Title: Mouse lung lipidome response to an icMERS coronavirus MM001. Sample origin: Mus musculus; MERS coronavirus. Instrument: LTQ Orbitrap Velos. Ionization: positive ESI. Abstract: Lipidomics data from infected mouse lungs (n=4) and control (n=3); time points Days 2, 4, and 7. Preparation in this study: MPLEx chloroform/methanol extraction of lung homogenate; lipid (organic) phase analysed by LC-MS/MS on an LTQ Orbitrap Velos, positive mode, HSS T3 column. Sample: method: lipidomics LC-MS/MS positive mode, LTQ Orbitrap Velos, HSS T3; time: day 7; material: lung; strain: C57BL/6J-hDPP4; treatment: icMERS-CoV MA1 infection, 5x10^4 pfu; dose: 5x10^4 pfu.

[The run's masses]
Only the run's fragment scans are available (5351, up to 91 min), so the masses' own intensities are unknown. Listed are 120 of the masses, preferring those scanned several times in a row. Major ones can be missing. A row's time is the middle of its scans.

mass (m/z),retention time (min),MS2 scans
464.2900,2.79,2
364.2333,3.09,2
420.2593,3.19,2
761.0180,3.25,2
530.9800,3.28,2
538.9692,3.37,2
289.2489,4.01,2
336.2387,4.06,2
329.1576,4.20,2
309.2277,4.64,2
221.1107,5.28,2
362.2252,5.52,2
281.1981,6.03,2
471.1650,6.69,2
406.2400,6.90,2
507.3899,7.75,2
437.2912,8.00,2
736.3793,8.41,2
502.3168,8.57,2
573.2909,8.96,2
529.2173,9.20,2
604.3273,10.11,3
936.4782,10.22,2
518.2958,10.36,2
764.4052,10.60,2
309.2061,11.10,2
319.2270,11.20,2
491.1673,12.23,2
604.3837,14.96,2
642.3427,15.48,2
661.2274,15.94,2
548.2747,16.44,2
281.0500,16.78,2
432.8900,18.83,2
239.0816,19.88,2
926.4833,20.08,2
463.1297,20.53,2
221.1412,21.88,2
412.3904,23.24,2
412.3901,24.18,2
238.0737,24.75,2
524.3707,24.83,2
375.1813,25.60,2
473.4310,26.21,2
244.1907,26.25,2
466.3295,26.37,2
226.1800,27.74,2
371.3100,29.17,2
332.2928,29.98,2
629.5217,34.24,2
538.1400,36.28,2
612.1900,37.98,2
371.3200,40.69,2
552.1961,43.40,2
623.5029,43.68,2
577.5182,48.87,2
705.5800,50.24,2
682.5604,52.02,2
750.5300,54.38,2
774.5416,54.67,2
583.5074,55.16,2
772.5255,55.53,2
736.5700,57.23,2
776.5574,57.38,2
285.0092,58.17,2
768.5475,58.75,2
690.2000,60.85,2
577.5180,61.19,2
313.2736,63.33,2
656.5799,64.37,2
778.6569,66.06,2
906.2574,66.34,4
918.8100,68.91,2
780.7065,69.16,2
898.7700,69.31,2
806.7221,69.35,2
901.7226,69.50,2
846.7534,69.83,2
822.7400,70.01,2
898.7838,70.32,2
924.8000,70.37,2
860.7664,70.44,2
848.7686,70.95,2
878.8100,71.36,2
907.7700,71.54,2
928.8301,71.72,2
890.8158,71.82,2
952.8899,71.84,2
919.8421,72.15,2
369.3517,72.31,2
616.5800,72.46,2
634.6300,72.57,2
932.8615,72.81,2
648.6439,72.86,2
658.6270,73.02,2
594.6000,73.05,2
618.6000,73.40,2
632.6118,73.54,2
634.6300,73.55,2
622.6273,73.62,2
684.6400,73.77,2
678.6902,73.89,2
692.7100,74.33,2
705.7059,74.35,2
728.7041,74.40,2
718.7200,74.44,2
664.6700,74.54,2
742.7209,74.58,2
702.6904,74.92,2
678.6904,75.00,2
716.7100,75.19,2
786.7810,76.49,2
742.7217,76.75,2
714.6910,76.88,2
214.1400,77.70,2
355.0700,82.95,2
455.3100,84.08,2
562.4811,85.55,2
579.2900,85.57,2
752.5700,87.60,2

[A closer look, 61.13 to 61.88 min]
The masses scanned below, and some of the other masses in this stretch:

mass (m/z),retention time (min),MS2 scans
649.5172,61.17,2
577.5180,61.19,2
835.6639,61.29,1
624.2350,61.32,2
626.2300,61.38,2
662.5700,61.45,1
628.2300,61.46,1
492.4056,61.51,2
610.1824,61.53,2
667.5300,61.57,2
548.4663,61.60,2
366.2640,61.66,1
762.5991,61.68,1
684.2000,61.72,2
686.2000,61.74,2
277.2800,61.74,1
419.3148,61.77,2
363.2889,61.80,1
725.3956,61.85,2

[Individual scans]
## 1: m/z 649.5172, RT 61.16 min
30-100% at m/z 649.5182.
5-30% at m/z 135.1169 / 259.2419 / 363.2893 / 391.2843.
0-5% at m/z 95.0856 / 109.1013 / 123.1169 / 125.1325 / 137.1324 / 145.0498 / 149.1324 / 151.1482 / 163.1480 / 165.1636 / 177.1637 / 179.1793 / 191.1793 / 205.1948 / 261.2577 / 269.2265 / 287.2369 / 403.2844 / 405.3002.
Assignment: Small ions: 165.1636 C12H21+, 149.1324 C11H17+, 135.1169 C10H15+, 125.1325 C9H17+, 123.1169 C9H15+, 109.1013 C8H13+. Tentative formulas, best first: C43H69O4+, score 0.38.

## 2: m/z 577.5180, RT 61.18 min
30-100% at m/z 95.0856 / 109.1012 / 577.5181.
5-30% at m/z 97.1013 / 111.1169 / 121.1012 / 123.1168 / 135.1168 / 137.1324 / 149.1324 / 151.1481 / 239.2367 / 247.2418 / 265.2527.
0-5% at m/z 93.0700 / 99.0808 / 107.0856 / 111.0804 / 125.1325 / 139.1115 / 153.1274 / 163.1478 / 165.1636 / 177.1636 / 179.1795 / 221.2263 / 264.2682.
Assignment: Ion formula C37H69O4+; adduct and structure open. Confidence 1.00. Class: Glycerolipids.
Annotated peaks: 93.0700 C7H9+ | 95.0856 C7H11+ | 97.1013 C7H13+ | 99.0808 C6H11O+ | 107.0856 C8H11+ | 109.1012 C8H13+ | 111.0804 C7H11O+ | 111.1169 C8H15+ | 121.1012 C9H13+ | 123.1168 C9H15+ | 125.1325 C9H17+ | 135.1168 C10H15+ | 137.1324 C10H17+ | 139.1115 C9H15O+ | 149.1324 C11H17+ | 151.1481 C11H19+ | 153.1274 C10H17O+ | 163.1478 C12H19+ | 165.1636 C12H21+ | 177.1636 C13H21+ | 179.1795 C13H23+ | 221.2263 C16H29+ | 239.2367 C16H31O+ | 247.2418 C18H31+ | 265.2527 C18H33O+ | 577.5181 precursor

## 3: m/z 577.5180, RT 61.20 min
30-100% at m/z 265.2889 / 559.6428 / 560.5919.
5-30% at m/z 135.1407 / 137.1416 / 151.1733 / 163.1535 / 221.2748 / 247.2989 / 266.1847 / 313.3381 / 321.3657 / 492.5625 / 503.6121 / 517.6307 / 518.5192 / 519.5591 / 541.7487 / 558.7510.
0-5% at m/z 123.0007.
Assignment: Ion formula probably C37H69O4+.

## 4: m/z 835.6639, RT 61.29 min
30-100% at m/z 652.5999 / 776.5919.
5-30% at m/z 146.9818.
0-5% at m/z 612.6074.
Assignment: [M+Na]+ of SM 42:2;O2, C47H93N2O6P. Confidence 0.95.
Annotated peaks: 146.9818 C2H5NaO4P+ | 776.5919 C44H84NNaO6P+ loss of C3H9N

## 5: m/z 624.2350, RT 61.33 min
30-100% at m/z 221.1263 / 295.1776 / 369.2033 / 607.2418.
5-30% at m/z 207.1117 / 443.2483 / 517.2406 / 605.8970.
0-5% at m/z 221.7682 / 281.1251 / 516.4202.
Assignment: Reads as siloxane background ion. A better scan would help confirm this. Confidence 0.93.

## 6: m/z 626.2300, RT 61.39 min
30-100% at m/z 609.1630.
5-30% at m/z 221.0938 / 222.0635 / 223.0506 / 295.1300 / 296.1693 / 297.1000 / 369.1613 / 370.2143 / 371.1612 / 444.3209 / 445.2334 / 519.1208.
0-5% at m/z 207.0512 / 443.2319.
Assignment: Reads as siloxane background ion. A better scan would help confirm this. Confidence 0.93.

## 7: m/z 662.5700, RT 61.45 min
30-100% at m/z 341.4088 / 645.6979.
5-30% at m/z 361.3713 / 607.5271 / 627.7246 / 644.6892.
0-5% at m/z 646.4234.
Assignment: Ion formula probably C41H76NO5+. A better scan would help confirm this. Some main peaks are unassigned, so the spectrum may be mixed.

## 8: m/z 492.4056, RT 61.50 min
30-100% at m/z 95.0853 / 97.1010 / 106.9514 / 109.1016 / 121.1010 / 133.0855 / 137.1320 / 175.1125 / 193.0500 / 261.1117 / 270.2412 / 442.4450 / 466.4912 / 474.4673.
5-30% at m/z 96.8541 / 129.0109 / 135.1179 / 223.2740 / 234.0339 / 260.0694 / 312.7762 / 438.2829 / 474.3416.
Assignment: Tentative formulas, best first: C30H54NO4+, score 0.54. If right, neutral C30H53NO4, [M+H]+. Assuming C30H54NO4+: fragments: 270.2412 C16H32NO2+, 193.0500 C10H9O4+, 175.1125 C12H15O+, 137.1320 C10H17+, 135.1179 C10H15+, 121.1010 C9H13+, 109.1016 C8H13+, 97.1010 C7H13+, 95.0853 C7H11+.

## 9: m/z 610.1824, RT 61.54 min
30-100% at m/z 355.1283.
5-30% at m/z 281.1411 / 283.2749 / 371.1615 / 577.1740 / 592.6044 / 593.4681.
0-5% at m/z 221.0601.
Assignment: Reads as siloxane background ion. A better scan would help confirm this. Confidence 0.93.

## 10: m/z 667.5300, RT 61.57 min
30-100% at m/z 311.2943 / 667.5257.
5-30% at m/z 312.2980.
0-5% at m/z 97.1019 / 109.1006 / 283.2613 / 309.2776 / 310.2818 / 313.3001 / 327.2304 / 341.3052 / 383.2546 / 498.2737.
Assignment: Ion formula probably C41H72NaO5+.
Annotated peaks: 311.2943 C20H39O2+ | 341.3052 C21H41O3+ | 383.2546 C23H36NaO3+ | 667.5257 precursor

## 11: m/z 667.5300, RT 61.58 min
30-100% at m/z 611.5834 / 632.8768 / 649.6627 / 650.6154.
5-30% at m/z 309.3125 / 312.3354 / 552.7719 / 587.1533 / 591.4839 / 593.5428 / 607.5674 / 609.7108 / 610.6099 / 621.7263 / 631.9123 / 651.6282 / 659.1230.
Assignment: Ion formula probably C41H72NaO5+. A better scan would help confirm this.

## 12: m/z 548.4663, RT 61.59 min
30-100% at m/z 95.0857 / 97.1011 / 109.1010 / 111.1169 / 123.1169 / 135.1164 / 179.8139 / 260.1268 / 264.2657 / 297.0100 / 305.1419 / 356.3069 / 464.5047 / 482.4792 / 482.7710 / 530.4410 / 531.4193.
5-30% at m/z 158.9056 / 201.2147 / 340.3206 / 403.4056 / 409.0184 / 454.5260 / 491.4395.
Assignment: Ion formula probably C34H62NO4+.

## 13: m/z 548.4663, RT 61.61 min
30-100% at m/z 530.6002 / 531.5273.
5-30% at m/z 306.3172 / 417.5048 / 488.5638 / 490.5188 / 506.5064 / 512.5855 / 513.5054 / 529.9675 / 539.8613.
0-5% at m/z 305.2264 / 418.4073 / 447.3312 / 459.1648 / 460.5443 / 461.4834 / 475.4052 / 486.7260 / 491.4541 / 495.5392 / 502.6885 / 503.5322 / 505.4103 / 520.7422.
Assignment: Ion formula probably C34H62NO4+. A better scan would help confirm this.

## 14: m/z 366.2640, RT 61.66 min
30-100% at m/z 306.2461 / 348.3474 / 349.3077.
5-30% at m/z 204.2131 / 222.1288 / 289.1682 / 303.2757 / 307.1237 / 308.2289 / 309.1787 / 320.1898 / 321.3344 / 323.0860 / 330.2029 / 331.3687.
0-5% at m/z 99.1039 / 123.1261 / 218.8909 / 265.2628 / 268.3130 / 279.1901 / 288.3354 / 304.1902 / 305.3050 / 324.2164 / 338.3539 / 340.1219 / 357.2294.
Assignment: Ion formula probably C21H36NO4+. Some main peaks are unassigned, so the spectrum may be mixed.

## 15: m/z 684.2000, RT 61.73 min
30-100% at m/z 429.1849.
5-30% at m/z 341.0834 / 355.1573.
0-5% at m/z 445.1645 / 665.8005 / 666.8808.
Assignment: Reads as siloxane background ion. A better scan would help confirm this. Confidence 0.93.

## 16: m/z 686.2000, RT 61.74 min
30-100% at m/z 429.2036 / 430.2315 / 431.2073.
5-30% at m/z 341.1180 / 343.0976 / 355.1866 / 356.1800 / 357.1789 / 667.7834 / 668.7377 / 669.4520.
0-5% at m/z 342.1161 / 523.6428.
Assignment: Reads as siloxane background ion. A better scan would help confirm this. Confidence 0.93.

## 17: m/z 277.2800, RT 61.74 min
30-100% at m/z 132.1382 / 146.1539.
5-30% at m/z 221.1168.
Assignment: No confident match or formula.

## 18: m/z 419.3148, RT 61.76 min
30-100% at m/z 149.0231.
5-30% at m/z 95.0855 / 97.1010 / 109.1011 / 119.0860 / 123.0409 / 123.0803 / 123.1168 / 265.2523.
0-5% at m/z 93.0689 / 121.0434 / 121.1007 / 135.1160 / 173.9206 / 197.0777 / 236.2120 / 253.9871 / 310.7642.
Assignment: [M+H]+ of C26H42O4; a weak lead is Diisononyl phthalate, CC(C)CCCCCCOC(=O)c1ccccc1C(=O)OCCCCCCC(C)C or something close to it. Confidence 0.59. Class: Benzene and substituted derivatives.
Annotated peaks: 93.0689 C7H9+ | 95.0855 C7H11+ | 97.1010 C7H13+ | 109.1011 C8H13+ | 119.0860 C9H11+ | 123.0803 C8H11O+ | 123.1168 C9H15+ | 135.1160 C10H15+ | 149.0231 C8H5O3+ | 265.2523 C18H33O+

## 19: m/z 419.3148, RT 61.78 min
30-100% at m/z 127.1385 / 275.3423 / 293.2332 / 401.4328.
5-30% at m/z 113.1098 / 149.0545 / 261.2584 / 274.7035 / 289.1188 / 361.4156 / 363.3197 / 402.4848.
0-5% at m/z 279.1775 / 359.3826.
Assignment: Ion formula probably C26H43O4+. Some main peaks are unassigned, so the spectrum may be mixed.

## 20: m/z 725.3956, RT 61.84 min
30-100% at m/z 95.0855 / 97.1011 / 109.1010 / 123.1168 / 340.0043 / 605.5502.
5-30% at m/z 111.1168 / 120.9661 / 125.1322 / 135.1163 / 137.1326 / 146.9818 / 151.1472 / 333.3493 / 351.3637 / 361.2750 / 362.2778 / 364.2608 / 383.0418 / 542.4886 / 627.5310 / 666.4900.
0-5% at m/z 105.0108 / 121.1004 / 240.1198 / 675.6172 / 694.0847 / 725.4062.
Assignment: Small ions: 137.1326 C10H17+, 135.1163 C10H15+, 125.1322 C9H17+, 123.1168 C9H15+, 111.1168 C8H15+, 109.1010 C8H13+, 97.1011 C7H13+, 95.0855 C7H11+.

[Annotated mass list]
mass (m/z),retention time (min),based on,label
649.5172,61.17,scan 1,unlabelled
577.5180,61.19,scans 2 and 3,C37H69O4+
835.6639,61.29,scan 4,"SM 42:2;O2, C47H93N2O6P [M+Na]+"
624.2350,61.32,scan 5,probably a siloxane background ion
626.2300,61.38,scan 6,probably a siloxane background ion
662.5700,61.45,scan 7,tentatively C41H76NO5+ (the spectrum may be mixed)
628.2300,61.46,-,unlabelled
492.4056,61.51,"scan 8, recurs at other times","unlabelled (perhaps background, or a peak's tail)"
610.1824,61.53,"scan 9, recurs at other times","probably a siloxane background ion (perhaps background, or a peak's tail)"
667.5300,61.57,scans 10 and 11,tentatively C41H72NaO5+
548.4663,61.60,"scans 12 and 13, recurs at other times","tentatively C34H62NO4+ (perhaps background, or a peak's tail)"
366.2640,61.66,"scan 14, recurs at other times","tentatively C21H36NO4+ (the spectrum may be mixed) (perhaps background, or a peak's tail)"
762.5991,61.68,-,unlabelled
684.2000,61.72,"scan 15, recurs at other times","probably a siloxane background ion (perhaps background, or a peak's tail)"
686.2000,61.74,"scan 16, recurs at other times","probably a siloxane background ion (perhaps background, or a peak's tail)"
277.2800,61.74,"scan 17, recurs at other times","unlabelled (perhaps background, or a peak's tail)"
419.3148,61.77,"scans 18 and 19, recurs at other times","tentatively Diisononyl phthalate or an isomer, C26H42O4 [M+H]+, usually a lab contaminant (perhaps background, or a peak's tail)"
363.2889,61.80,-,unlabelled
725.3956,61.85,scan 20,unlabelled